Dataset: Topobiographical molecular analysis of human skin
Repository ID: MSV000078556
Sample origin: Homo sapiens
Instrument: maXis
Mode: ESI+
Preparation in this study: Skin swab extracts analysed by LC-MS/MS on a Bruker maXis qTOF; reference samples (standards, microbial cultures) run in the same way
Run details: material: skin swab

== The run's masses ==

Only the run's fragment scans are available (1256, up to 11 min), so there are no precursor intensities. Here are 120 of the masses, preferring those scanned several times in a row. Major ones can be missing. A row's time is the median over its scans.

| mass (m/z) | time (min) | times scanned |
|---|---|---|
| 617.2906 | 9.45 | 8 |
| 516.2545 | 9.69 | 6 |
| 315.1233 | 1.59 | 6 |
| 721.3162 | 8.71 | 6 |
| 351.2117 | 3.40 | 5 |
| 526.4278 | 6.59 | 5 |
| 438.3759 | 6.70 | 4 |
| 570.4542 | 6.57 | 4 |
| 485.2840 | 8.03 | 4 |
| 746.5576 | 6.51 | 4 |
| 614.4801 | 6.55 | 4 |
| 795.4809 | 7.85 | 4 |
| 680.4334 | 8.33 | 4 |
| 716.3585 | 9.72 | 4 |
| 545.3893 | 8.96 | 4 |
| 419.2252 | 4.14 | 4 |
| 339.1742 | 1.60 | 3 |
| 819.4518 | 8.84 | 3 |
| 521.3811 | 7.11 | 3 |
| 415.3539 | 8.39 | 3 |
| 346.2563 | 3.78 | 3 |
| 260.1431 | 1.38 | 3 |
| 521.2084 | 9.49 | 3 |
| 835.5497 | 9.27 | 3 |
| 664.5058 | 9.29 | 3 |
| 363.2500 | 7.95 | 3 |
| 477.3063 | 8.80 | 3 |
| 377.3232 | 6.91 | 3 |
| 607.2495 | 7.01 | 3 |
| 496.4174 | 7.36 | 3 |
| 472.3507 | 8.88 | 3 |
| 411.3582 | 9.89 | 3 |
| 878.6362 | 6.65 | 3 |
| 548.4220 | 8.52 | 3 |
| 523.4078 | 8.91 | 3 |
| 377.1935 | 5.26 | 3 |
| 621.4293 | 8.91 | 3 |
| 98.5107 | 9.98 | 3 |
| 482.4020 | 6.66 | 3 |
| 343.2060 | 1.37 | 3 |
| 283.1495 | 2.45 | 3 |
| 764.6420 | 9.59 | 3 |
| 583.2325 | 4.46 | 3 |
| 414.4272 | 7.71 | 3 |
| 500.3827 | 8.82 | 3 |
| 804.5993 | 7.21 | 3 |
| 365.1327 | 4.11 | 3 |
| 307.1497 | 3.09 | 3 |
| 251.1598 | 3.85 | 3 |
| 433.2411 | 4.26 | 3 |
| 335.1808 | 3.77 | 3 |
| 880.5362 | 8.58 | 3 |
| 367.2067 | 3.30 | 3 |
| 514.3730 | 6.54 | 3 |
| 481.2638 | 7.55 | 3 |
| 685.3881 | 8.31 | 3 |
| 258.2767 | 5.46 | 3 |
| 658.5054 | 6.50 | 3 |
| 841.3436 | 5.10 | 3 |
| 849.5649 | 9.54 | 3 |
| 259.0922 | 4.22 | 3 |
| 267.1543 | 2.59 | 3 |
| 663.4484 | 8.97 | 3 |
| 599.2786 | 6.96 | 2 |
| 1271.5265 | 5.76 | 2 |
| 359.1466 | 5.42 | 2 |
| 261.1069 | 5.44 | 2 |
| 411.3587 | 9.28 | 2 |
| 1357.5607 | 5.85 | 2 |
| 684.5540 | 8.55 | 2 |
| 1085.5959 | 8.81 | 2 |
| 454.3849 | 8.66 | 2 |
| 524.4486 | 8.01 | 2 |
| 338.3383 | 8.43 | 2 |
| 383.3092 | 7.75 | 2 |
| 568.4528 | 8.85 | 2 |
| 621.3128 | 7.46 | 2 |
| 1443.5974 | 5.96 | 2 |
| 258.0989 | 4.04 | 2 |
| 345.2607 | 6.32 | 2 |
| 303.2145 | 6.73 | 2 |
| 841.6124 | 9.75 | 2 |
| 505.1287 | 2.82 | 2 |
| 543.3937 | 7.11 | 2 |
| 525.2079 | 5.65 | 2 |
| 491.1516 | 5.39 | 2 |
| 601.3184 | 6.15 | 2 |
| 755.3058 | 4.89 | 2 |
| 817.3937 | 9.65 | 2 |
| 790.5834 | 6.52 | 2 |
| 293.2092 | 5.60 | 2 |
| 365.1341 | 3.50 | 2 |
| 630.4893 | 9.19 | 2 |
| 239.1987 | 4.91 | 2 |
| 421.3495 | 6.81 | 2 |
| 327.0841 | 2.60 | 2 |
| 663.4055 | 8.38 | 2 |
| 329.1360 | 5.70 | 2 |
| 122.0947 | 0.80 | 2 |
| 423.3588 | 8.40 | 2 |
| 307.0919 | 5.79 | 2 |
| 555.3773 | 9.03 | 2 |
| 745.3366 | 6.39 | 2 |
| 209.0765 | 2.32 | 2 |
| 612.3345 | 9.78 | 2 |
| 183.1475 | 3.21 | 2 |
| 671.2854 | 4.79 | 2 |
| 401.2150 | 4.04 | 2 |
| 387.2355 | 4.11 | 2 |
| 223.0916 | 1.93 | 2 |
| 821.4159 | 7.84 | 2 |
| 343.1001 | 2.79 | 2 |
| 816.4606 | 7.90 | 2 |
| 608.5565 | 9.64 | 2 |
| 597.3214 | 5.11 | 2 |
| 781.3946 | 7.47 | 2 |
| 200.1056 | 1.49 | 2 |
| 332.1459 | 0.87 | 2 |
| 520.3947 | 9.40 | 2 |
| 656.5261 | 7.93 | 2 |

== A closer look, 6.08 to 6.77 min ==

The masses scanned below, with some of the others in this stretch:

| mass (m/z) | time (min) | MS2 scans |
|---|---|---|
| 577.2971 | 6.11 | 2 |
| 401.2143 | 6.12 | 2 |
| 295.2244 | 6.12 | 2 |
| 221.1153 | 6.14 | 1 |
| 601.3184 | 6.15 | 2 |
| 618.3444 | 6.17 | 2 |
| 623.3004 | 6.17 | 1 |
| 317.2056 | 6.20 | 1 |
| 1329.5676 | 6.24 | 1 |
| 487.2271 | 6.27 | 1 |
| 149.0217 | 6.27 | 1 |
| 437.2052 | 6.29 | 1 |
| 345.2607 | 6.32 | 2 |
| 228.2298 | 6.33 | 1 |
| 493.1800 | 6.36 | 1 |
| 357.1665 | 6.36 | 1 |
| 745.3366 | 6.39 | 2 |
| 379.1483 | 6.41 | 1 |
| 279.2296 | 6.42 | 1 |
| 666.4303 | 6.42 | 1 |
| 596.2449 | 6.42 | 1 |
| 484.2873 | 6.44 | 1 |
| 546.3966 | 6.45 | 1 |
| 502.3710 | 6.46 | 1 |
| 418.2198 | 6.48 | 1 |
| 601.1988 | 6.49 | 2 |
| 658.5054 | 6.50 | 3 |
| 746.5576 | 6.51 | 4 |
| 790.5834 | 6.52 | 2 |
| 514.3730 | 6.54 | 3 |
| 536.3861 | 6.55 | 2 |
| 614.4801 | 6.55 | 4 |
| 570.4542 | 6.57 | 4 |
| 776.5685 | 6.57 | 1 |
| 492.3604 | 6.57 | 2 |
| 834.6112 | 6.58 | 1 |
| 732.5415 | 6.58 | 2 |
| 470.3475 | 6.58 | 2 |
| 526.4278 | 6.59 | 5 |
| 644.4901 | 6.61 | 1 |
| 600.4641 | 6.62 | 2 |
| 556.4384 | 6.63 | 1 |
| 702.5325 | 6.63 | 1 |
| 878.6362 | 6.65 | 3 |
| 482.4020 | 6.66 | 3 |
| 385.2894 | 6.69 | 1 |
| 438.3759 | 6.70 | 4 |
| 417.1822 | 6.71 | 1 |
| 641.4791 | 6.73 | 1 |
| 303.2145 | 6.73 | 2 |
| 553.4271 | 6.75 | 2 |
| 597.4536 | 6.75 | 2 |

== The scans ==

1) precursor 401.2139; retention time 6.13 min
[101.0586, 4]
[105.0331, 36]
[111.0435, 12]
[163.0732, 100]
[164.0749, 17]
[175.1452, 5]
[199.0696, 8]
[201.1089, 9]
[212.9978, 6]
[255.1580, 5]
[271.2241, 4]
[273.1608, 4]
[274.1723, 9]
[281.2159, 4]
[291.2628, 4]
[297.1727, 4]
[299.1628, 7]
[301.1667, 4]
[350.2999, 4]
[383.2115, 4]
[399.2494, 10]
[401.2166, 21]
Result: [M+H]+ of C20H32O8; a weak lead is (AA-BD)2 cylic, O=C1CCCCC(=O)OCCCCOC(=O)CCCCC(=O)OCCCCO1 or something close to it. This scan alone may not settle the call.
Candidates for C20H32O8 [M+H]+, with the chance of each:
  0.39 (AA-BD)2 cylic, O=C1CCCCC(=O)OCCCCOC(=O)CCCCC(=O)OCCCCO1
  0.61 none of these
Annotated peaks:
  m/z 401.2166 C20H33O8+ precursor
  m/z 299.1628 C19H23O3+
  m/z 271.2241 C16H31O3+ (C4H2O5 lost)
  m/z 255.1580 C14H23O4+ (C6H10O4 lost)
  m/z 201.1089 C10H17O4+
  m/z 175.1452 C13H19+
  m/z 163.0732 C10H11O2+
  m/z 111.0435 C6H7O2+
  m/z 105.0331 C7H5O+
  m/z 101.0586 C5H9O2+

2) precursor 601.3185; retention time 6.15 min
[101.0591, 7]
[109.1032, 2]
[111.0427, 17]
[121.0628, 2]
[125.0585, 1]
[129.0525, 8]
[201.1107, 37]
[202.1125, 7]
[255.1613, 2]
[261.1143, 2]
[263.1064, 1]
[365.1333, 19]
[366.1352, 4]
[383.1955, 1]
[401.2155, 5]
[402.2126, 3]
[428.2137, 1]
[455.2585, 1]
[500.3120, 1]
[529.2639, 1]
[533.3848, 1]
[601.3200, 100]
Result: [M+H]+ of C30H48O12; a weak lead is (AA-BD)3 cyclic, O=C1CCCCC(=O)OCCCCOC(=O)CCCCC(=O)OCCCCOC(=O)CCCCC(=O)OCCCCO1 or something close to it.
Candidates for C30H48O12 [M+H]+, with the chance of each:
  0.21 (AA-BD)3 cyclic, O=C1CCCCC(=O)OCCCCOC(=O)CCCCC(=O)OCCCCOC(=O)CCCCC(=O)OCCCCO1
  0.79 none of these
Annotated peaks:
  m/z 601.3200 C30H49O12+ precursor
  m/z 401.2155 C20H33O8+
  m/z 201.1107 C10H17O4+
  m/z 129.0525 C6H9O3+
  m/z 121.0628 C8H9O+
  m/z 111.0427 C6H7O2+
  m/z 101.0591 C5H9O2+

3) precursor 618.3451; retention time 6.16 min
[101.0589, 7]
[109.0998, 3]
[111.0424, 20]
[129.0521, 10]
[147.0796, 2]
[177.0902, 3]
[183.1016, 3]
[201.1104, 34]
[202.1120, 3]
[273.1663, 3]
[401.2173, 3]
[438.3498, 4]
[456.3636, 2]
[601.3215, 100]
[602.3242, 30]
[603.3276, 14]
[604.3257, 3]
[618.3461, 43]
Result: Appears at about the same time as scan 2, and together they fit one molecule, C30H48O12, as [M+H]+ there and [M+NH4]+ here. Tentatively (AA-BD)3 cyclic, O=C1CCCCC(=O)OCCCCOC(=O)CCCCC(=O)OCCCCOC(=O)CCCCC(=O)OCCCCO1 (C30H48O12, [M+NH4]+).
Candidates for C30H48O12 [M+NH4]+, with the chance of each:
  0.61 (AA-BD)3 cyclic, O=C1CCCCC(=O)OCCCCOC(=O)CCCCC(=O)OCCCCOC(=O)CCCCC(=O)OCCCCO1
  0.04 CCC1CC(=O)OC(CC)CC(=O)OC(CC)CC(=O)OC(CC)CC(=O)OC(CC)CC(=O)OC(CC)CC(=O)O1
  0.35 none of these
Annotated peaks:
  m/z 618.3461 C30H52NO12+ precursor
  m/z 601.3215 C30H49O12+ (NH3 lost)
  m/z 201.1104 C10H17O4+
  m/z 129.0521 C6H9O3+
  m/z 111.0424 C6H7O2+
  m/z 101.0589 C5H9O2+

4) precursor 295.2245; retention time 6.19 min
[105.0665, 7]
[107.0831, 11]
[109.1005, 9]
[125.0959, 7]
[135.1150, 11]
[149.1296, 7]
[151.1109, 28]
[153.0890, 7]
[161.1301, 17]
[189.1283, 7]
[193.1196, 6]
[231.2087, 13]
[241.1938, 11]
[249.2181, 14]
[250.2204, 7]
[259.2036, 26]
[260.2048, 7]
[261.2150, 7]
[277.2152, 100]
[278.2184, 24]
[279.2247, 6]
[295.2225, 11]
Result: A weak lead: FA 18:3;O, C18H30O3, [M+H]+.
Annotated peaks:
  m/z 295.2225 C18H31O3+ precursor
  m/z 277.2152 C18H29O2+ (H2O lost)
  m/z 259.2036 C18H27O+ (2 H2O lost)
  m/z 249.2181 C17H29O+ (CH2O2 lost)
  m/z 241.1938 C18H25+ (3 H2O lost)
  m/z 231.2087 C17H27+ (CH2O2 + H2O lost)
  m/z 193.1196 C12H17O2+ (C6H14O lost)
  m/z 161.1301 C12H17+ (C6H14O3 lost)
  m/z 153.0890 C9H13O2+ (C9H18O lost)
  m/z 151.1109 C10H15O+ (C8H16O2 lost)
  m/z 135.1150 C10H15+ (C8H16O3 lost)
  m/z 125.0959 C8H13O+ (C10H18O2 lost)
  m/z 109.1005 C8H13+ (C10H18O3 lost)
  m/z 107.0831 C8H11+ (C10H20O3 lost)

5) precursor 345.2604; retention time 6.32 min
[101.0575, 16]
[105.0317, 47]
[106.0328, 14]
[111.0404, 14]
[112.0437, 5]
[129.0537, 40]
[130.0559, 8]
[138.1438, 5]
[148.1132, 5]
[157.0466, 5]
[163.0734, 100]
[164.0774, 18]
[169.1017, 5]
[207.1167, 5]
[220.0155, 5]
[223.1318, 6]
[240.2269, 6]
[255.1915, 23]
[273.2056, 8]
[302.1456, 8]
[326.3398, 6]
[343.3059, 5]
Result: Ion C19H37O5+, likely [M+H]+ of C19H36O5; structure open. This scan alone may not settle the call.
Annotated peaks:
  m/z 273.2056 C15H29O4+ (C4H8O lost)
  m/z 255.1915 C15H27O3+ (C4H10O2 lost)
  m/z 169.1017 C13H13+
  m/z 163.0734 C10H11O2+
  m/z 129.0537 C6H9O3+
  m/z 105.0317 C7H5O+
  m/z 101.0575 C5H9O2+

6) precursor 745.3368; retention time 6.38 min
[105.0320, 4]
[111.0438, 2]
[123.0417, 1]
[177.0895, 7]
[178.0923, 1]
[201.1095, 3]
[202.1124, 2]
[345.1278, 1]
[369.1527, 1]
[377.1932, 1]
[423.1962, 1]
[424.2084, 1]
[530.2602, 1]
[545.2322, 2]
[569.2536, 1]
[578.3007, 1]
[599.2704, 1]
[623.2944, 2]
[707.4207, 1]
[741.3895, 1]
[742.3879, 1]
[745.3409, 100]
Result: Ion C37H54NaO14+, likely [M+Na]+ of C37H54O14; structure open. This ion alone may not settle the call.
Annotated peaks:
  m/z 745.3409 C37H54NaO14+ precursor
  m/z 623.2944 C30H48NaO12+ (C7H6O2 lost)
  m/z 111.0438 C6H7O2+

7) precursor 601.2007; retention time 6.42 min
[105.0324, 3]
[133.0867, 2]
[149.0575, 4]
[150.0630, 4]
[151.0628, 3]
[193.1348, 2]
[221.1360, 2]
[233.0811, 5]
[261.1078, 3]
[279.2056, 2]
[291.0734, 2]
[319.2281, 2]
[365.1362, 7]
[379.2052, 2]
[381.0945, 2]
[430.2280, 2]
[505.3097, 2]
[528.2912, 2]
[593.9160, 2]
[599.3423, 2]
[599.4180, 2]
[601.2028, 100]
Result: Tentative composition C32H34NaO10+. This ion alone may not settle the call.
Annotated peaks:
  m/z 601.2028 C32H34NaO10+ precursor
  m/z 291.0734 C20H12NaO+
  m/z 233.0811 C13H13O4+
  m/z 221.1360 C10H21O5+
  m/z 133.0867 C6H13O3+
  m/z 105.0324 C7H5O+

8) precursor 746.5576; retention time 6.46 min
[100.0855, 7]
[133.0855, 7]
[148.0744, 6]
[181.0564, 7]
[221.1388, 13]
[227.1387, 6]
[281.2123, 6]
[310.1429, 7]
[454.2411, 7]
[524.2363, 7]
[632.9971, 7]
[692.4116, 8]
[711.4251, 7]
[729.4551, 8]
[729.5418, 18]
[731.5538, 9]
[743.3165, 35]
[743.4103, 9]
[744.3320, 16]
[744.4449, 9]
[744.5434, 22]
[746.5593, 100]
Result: Tentative composition C37H80NO13+. This scan alone may not settle the call.

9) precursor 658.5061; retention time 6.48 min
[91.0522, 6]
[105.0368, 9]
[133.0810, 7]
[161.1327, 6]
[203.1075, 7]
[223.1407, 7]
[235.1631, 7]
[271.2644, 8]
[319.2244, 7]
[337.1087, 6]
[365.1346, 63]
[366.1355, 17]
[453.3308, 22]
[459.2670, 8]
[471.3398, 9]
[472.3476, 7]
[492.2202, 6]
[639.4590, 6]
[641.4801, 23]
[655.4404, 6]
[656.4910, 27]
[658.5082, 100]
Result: Tentative composition C33H72NO11+. This scan alone may not settle the call.

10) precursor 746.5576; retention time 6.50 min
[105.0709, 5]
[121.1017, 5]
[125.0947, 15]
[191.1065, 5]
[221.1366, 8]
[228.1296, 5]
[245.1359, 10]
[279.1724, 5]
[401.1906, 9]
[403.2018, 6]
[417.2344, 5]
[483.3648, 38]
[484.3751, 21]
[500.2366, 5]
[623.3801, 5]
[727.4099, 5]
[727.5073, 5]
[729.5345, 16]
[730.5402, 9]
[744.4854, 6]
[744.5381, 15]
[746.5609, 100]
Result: Tentative composition C37H80NO13+. This scan alone may not settle the call.

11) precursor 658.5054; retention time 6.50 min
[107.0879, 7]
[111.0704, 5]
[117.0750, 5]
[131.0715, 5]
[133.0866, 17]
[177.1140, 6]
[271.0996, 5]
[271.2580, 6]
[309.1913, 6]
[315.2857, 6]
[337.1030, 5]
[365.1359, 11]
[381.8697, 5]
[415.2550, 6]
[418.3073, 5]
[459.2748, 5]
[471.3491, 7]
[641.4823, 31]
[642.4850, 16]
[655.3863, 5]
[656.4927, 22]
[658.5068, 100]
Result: Tentative composition C33H72NO11+. This scan alone may not settle the call.

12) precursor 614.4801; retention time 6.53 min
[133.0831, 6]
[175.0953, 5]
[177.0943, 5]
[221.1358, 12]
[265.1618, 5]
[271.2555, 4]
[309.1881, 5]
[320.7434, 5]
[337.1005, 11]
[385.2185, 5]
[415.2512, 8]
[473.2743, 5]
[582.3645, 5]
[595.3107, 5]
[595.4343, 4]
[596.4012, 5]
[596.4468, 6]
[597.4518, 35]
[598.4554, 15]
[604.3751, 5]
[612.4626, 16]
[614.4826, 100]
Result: The ion is C31H68NO10+. This scan alone may not settle the call.

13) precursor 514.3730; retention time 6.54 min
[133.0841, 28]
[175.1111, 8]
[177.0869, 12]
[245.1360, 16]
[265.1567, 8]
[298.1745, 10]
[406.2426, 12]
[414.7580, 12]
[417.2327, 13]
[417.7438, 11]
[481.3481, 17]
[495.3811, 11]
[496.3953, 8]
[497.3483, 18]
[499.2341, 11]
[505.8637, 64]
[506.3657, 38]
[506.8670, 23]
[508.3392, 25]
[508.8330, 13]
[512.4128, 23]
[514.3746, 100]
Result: Tentative composition C28H52NO7+. This ion alone may not settle the call. Some main peaks are unassigned, so the spectrum may be mixed.

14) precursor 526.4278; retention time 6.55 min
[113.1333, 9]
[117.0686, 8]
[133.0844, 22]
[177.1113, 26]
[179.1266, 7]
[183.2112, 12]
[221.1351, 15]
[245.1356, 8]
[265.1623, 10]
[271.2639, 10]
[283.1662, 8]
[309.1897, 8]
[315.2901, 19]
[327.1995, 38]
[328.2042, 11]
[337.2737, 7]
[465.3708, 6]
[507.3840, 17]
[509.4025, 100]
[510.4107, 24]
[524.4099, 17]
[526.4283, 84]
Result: Ion C27H60NO8+, likely [M+NH4]+ of C27H56O8; structure open.
Candidates for C27H56O8 [M+NH4]+, with the chance of each:
  0.15 CC(C)CCCCCCCCCCOCCOCCOCCOCCOCCOCCOCCO
  0.13 CCCCCCCCCCCCCOCCOCCOCCOCCOCCOCCOCCO
  0.72 none of these
Annotated peaks:
  m/z 526.4283 C27H60NO8+ precursor
  m/z 509.4025 C27H57O8+ (NH3 lost)
  m/z 465.3708 C25H53O7+ (C2H7NO lost)
  m/z 327.1995 C14H31O8+ (C13H29N lost)
  m/z 271.2639 C17H35O2+
  m/z 265.1623 C12H25O6+
  m/z 245.1356 C12H21O5+
  m/z 221.1351 C10H21O5+
  m/z 183.2112 C13H27+
  m/z 179.1266 C8H19O4+
  m/z 117.0686 C9H9+
  m/z 113.1333 C8H17+

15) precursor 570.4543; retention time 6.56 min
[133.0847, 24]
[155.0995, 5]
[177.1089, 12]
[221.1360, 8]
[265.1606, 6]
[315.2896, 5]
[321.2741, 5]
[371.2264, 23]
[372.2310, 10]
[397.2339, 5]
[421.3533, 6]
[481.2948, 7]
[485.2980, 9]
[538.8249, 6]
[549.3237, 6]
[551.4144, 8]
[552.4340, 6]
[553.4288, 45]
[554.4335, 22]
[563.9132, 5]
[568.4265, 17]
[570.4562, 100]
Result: Tentative composition C29H64NO9+. This scan alone may not settle the call.

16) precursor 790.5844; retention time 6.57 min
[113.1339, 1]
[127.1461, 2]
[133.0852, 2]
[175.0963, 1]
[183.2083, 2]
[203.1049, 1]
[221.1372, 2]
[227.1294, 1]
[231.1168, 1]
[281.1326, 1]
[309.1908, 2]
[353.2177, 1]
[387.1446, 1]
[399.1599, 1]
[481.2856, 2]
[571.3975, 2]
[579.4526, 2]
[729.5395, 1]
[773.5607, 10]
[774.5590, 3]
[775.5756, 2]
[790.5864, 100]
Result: Tentative composition C39H84NO14+. This scan alone may not settle the call.
Annotated peaks:
  m/z 790.5864 C39H84NO14+ precursor
  m/z 774.5590 C38H80NO14+ (CH4 lost)
  m/z 773.5607 C39H81O14+ (NH3 lost)
  m/z 729.5395 C37H77O13+ (C2H7NO lost)
  m/z 571.3975 C28H59O11+
  m/z 309.1908 C14H29O7+
  m/z 281.1326 C22H17+
  m/z 231.1168 C18H15+
  m/z 221.1372 C10H21O5+
  m/z 203.1049 C13H15O2+
  m/z 183.2083 C13H27+
  m/z 175.0963 C8H15O4+
  m/z 133.0852 C6H13O3+
  m/z 127.1461 C9H19+

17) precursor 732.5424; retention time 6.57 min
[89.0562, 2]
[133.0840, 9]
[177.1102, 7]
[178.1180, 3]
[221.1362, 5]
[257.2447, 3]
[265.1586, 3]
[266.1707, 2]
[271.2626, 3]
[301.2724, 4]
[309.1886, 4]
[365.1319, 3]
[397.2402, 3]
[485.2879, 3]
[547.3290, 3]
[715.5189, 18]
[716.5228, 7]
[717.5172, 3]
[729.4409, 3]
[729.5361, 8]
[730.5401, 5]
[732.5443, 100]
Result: [M+NH4]+ of C36H74O13; probably CCCCCCCCCCCCOCCOCCOCCOCCOCCOCCOCCOCCOCCOCCOCCOCCO or a near isomer.
Annotated peaks:
  m/z 732.5443 C36H78NO13+ precursor
  m/z 715.5189 C36H75O13+ (NH3 lost)
  m/z 547.3290 C24H51O13+ (C12H27N lost)
  m/z 397.2402 C18H37O9+
  m/z 309.1886 C14H29O7+
  m/z 301.2724 C18H37O3+
  m/z 271.2626 C17H35O2+
  m/z 265.1586 C19H21O+
  m/z 257.2447 C16H33O2+
  m/z 221.1362 C10H21O5+
  m/z 177.1102 C8H17O4+
  m/z 133.0840 C6H13O3+

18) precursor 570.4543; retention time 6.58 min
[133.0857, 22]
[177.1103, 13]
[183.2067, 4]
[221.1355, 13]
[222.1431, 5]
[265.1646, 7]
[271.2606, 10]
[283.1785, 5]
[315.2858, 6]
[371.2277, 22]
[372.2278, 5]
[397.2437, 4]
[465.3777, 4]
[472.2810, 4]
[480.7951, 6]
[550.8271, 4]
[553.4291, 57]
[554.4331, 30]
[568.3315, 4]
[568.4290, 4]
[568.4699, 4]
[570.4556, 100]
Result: Ion C29H64NO9+, likely [M+NH4]+ of C29H60O9; structure open.
Candidates for C29H60O9 [M+NH4]+, with the chance of each:
  0.24 CCCCCCCCCCCCCOCCOCCOCCOCCOCCOCCOCCOCCO
  0.76 none of these
Annotated peaks:
  m/z 570.4556 C29H64NO9+ precursor
  m/z 553.4291 C29H61O9+ (NH3 lost)
  m/z 465.3777 C25H53O7+ (C4H11NO2 lost)
  m/z 371.2277 C16H35O9+ (C13H29N lost)
  m/z 271.2606 C17H35O2+
  m/z 265.1646 C12H25O6+
  m/z 221.1355 C10H21O5+
  m/z 177.1103 C8H17O4+
  m/z 133.0857 C6H13O3+

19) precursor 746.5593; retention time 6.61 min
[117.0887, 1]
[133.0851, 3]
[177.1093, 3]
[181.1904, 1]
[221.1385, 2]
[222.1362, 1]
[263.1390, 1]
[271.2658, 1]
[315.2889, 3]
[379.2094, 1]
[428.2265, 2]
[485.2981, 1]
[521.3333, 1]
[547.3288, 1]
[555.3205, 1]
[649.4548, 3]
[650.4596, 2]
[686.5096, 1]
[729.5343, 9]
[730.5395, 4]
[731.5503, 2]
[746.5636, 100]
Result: Ion C37H80NO13+, likely [M+NH4]+ of C37H76O13; structure open. This scan alone may not settle the call.
Candidates for C37H76O13 [M+NH4]+, with the chance of each:
  0.27 CCCCCCCCCCCCCOCCOCCOCCOCCOCCOCCOCCOCCOCCOCCOCCOCCO
  0.73 none of these
Annotated peaks:
  m/z 746.5636 C37H80NO13+ precursor
  m/z 729.5343 C37H77O13+ (NH3 lost)
  m/z 547.3288 C24H51O13+ (C13H29N lost)
  m/z 379.2094 C21H31O6+
  m/z 315.2889 C19H39O3+
  m/z 263.1390 C19H19O+
  m/z 221.1385 C10H21O5+
  m/z 177.1093 C8H17O4+
  m/z 133.0851 C6H13O3+
  m/z 117.0887 C6H13O2+

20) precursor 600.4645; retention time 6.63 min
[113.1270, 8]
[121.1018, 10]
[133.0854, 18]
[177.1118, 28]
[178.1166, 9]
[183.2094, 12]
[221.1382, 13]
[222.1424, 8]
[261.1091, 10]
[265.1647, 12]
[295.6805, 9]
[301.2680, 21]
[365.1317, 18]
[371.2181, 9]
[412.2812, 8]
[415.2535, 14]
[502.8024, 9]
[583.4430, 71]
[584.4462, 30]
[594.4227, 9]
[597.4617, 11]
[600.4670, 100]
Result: [M+NH4]+ of C30H62O10; a weak lead is Polidocanol, CCCCCCCCCCCCOCCOCCOCCOCCOCCOCCOCCOCCOCCO or something close to it.
Annotated peaks:
  m/z 600.4670 C30H66NO10+ precursor
  m/z 583.4430 C30H63O10+ (NH3 lost)
  m/z 415.2535 C18H39O10+ (C12H27N lost)
  m/z 265.1647 C12H25O6+
  m/z 221.1382 C10H21O5+
  m/z 183.2094 C13H27+
  m/z 177.1118 C8H17O4+
  m/z 133.0854 C6H13O3+
  m/z 121.1018 C9H13+

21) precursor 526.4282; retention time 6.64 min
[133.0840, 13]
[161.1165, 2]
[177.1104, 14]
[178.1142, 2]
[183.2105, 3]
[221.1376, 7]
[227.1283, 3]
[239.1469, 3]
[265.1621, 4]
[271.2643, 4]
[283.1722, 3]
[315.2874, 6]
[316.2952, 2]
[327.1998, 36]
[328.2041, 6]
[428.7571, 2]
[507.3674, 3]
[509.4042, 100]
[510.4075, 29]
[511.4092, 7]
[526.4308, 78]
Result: Ion C27H60NO8+, likely [M+NH4]+ of C27H56O8; structure open.
Candidates for C27H56O8 [M+NH4]+, with the chance of each:
  0.23 CCCCCCCCCCCCCOCCOCCOCCOCCOCCOCCOCCO
  0.16 CC(C)CCCCCCCCCCOCCOCCOCCOCCOCCOCCOCCO
  0.61 none of these
Annotated peaks:
  m/z 526.4308 C27H60NO8+ precursor
  m/z 509.4042 C27H57O8+ (NH3 lost)
  m/z 327.1998 C14H31O8+ (C13H29N lost)
  m/z 271.2643 C17H35O2+
  m/z 265.1621 C12H25O6+

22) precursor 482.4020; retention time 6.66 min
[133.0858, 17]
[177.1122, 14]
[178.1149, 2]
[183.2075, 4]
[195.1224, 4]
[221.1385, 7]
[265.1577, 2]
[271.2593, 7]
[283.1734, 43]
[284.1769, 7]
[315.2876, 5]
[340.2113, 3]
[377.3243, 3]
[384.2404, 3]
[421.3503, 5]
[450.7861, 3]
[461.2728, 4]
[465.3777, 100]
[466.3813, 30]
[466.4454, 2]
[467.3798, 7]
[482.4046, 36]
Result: Ion C25H56NO7+, likely [M+NH4]+ of C25H52O7; structure open. Likely class: Organooxygen compounds.
Candidates for C25H52O7 [M+NH4]+, with the chance of each:
  0.33 CCCCCCCCCCCCCOCCOCCOCCOCCOCCOCCO
  0.15 CC(C)CCCCCCCCCCOCCOCCOCCOCCOCCOCCO
  0.52 none of these
Annotated peaks:
  m/z 482.4046 C25H56NO7+ precursor
  m/z 465.3777 C25H53O7+ (NH3 lost)
  m/z 421.3503 C23H49O6+ (C2H7NO lost)
  m/z 283.1734 C12H27O7+ (C13H29N lost)
  m/z 195.1224 C8H19O5+

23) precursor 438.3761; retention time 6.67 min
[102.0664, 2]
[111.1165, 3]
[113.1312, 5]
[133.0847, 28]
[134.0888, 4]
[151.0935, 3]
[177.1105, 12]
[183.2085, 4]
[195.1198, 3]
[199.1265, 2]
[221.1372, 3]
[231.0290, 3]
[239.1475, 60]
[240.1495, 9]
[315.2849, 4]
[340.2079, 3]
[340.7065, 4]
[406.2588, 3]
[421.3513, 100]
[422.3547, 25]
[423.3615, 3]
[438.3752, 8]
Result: Tentative composition C23H52NO6+.
Candidates for C23H48O6 [M+NH4]+, with the chance of each:
  0.23 2-[2-[2-[2-(2-tridecoxyethoxy)ethoxy]ethoxy]ethoxy]ethanol, CCCCCCCCCCCCCOCCOCCOCCOCCOCCO
  0.77 none of these
Annotated peaks:
  m/z 438.3752 C23H52NO6+ precursor
  m/z 421.3513 C23H49O6+ (NH3 lost)
  m/z 239.1475 C10H23O6+ (C13H29N lost)
  m/z 183.2085 C13H27+
  m/z 113.1312 C8H17+

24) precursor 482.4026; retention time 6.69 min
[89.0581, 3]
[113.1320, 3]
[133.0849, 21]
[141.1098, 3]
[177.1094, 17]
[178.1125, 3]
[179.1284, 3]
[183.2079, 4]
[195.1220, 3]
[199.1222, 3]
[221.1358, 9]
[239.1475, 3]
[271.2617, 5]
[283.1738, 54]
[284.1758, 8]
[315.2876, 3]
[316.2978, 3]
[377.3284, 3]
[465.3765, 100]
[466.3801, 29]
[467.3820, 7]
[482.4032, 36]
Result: Ion C25H56NO7+, likely [M+NH4]+ of C25H52O7; structure open. Likely class: Organooxygen compounds.
Candidates for C25H52O7 [M+NH4]+, with the chance of each:
  0.33 CCCCCCCCCCCCCOCCOCCOCCOCCOCCOCCO
  0.15 CC(C)CCCCCCCCCCOCCOCCOCCOCCOCCOCCO
  0.52 none of these
Annotated peaks:
  m/z 482.4032 C25H56NO7+ precursor
  m/z 465.3765 C25H53O7+ (NH3 lost)
  m/z 283.1738 C12H27O7+ (C13H29N lost)

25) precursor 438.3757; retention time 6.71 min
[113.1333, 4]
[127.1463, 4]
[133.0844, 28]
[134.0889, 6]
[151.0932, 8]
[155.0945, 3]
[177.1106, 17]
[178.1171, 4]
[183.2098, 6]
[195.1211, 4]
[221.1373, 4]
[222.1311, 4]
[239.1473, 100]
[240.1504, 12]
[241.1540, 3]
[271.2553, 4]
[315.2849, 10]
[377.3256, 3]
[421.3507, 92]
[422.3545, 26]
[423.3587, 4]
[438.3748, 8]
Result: Tentative composition C23H52NO6+.
Candidates for C23H48O6 [M+NH4]+, with the chance of each:
  0.22 2-[2-[2-[2-(2-tridecoxyethoxy)ethoxy]ethoxy]ethoxy]ethanol, CCCCCCCCCCCCCOCCOCCOCCOCCOCCO
  0.78 none of these
Annotated peaks:
  m/z 438.3748 C23H52NO6+ precursor
  m/z 421.3507 C23H49O6+ (NH3 lost)
  m/z 239.1473 C10H23O6+ (C13H29N lost)
  m/z 222.1311 C9H20NO5+
  m/z 183.2098 C13H27+
  m/z 127.1463 C9H19+

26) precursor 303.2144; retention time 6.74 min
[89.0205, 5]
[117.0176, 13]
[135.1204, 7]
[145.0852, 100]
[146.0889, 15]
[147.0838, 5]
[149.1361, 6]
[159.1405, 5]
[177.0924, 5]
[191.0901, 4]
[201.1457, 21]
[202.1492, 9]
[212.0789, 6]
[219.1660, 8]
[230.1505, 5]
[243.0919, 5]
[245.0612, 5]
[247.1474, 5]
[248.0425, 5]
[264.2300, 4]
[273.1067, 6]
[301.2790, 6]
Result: Ion C16H31O5+, likely [M+H]+ of C16H30O5; structure open. This scan alone may not settle the call.
Candidates for C16H30O5 [M+H]+, with the chance of each:
  0.45 dibutyl 2-butoxybutanedioate, CCCCOC(=O)CC(OCCCC)C(=O)OCCCC
  0.13 bis(2-methylpropyl) 2-(2-methylpropoxy)butanedioate, CC(C)COC(=O)CC(OCC(C)C)C(=O)OCC(C)C
  0.42 none of these
Annotated peaks:
  m/z 201.1457 C11H21O3+ (C5H10O2 lost)
  m/z 191.0901 C8H15O5+ (C8H16 lost)
  m/z 145.0852 C7H13O3+ (C9H18O2 lost)
  m/z 117.0176 C4H5O4+ (C12H26O lost)

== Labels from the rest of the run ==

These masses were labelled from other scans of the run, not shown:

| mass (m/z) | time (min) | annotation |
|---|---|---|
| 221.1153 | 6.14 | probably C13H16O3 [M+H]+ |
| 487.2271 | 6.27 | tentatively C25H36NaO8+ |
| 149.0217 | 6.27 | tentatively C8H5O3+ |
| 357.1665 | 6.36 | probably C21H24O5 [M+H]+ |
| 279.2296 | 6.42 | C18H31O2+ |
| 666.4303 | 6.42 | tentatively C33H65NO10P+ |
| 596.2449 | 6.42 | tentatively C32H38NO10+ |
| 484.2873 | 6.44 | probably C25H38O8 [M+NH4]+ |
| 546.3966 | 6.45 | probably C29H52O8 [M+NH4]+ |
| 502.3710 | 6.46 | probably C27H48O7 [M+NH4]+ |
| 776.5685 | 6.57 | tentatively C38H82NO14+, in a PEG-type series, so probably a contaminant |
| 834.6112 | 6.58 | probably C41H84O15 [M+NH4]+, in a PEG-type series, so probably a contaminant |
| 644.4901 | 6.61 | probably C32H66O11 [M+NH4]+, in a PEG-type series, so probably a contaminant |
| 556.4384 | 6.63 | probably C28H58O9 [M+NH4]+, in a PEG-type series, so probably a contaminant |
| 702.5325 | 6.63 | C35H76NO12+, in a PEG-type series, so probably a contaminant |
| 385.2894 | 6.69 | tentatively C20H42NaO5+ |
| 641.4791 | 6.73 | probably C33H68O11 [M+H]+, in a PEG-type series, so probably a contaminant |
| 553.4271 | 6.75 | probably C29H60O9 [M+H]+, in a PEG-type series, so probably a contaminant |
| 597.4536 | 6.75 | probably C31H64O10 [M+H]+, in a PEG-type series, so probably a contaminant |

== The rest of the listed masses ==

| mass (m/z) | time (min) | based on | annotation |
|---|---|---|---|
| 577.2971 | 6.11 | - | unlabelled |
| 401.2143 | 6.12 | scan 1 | tentatively (AA-BD)2 cylic or an isomer, C20H32O8 [M+H]+, usually a lab contaminant |
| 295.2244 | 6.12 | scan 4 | tentatively FA 18:3;O, C18H30O3 [M+H]+ |
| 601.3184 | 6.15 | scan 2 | tentatively (AA-BD)3 cyclic or an isomer, C30H48O12 [M+H]+, usually a lab contaminant |
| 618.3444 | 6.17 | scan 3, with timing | probably [M+NH4]+ of the molecule that gives 601.3184 (tentatively (AA-BD)3 cyclic or an isomer), usually a lab contaminant |
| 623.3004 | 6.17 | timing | probably [M+Na]+ of the molecule that gives 601.3184 (tentatively (AA-BD)3 cyclic or an isomer), usually a lab contaminant |
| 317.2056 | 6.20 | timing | probably [M+Na]+ of the molecule that gives 295.2244 (tentatively FA 18:3;O) |
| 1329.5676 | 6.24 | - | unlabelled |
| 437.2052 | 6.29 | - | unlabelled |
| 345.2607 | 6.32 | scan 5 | probably C19H36O5 [M+H]+ |
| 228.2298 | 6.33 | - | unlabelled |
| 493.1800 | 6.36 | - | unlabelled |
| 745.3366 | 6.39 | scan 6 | probably C37H54O14 [M+Na]+ |
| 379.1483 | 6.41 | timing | probably [M+Na]+ of the molecule that gives 357.1665 (C21H24O5) |
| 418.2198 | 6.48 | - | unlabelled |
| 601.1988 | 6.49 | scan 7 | tentatively C32H34NaO10+ |
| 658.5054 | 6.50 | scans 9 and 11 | tentatively C33H72NO11+, in a PEG-type series, so probably a contaminant |
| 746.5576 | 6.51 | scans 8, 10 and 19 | probably C37H76O13 [M+NH4]+, in a PEG-type series, so probably a contaminant |
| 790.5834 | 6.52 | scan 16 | tentatively C39H84NO14+, in a PEG-type series, so probably a contaminant |
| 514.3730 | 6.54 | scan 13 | tentatively C28H52NO7+ (the spectrum may be mixed), in a PEG-type series, so probably a contaminant |
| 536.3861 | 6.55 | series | probably a PEG-type polymer or detergent, in a series 44.026 Da apart in neutral mass |
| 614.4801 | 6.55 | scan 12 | probably C31H68NO10+, in a PEG-type series, so probably a contaminant |
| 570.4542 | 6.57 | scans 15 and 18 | probably C29H60O9 [M+NH4]+, in a PEG-type series, so probably a contaminant |
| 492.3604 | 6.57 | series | probably a PEG-type polymer or detergent, in a series 44.026 Da apart in neutral mass |
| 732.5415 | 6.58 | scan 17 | likely CCCCCCCCCCCCOCCOCCOCCOCCOCCOCCOCCOCCOCCOCCOCCOCCO or an isomer, C36H74O13 [M+NH4]+, usually a lab contaminant |
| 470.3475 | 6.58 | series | probably a PEG-type polymer or detergent, in a series 44.026 Da apart in neutral mass |
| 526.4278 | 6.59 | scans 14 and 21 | probably C27H56O8 [M+NH4]+, in a PEG-type series, so probably a contaminant |
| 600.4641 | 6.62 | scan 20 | tentatively Polidocanol or an isomer, C30H62O10 [M+NH4]+, usually a lab contaminant |
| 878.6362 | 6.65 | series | probably a PEG-type polymer or detergent, in a series 44.026 Da apart in neutral mass |
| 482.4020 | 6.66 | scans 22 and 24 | probably C25H52O7 [M+NH4]+, in a PEG-type series, so probably a contaminant |
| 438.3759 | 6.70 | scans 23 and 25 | tentatively C23H52NO6+, in a PEG-type series, so probably a contaminant |
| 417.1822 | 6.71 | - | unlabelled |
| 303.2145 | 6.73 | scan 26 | probably C16H30O5 [M+H]+ |

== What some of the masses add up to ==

- At 6.12 min, 2 masses probably come from one molecule, tentatively FA 18:3;O (C18H30O3): 295.2244 [M+H]+ and 317.2056 [M+Na]+.
- At 6.15 min, 3 masses probably come from one molecule, tentatively (AA-BD)3 cyclic or an isomer (C30H48O12), usually a lab contaminant: 601.3184 [M+H]+, 623.3004 [M+Na]+ and 618.3444 [M+NH4]+.
- At 6.36 min, 2 masses probably come from one molecule, C21H24O5: 357.1665 [M+H]+ and 379.1483 [M+Na]+.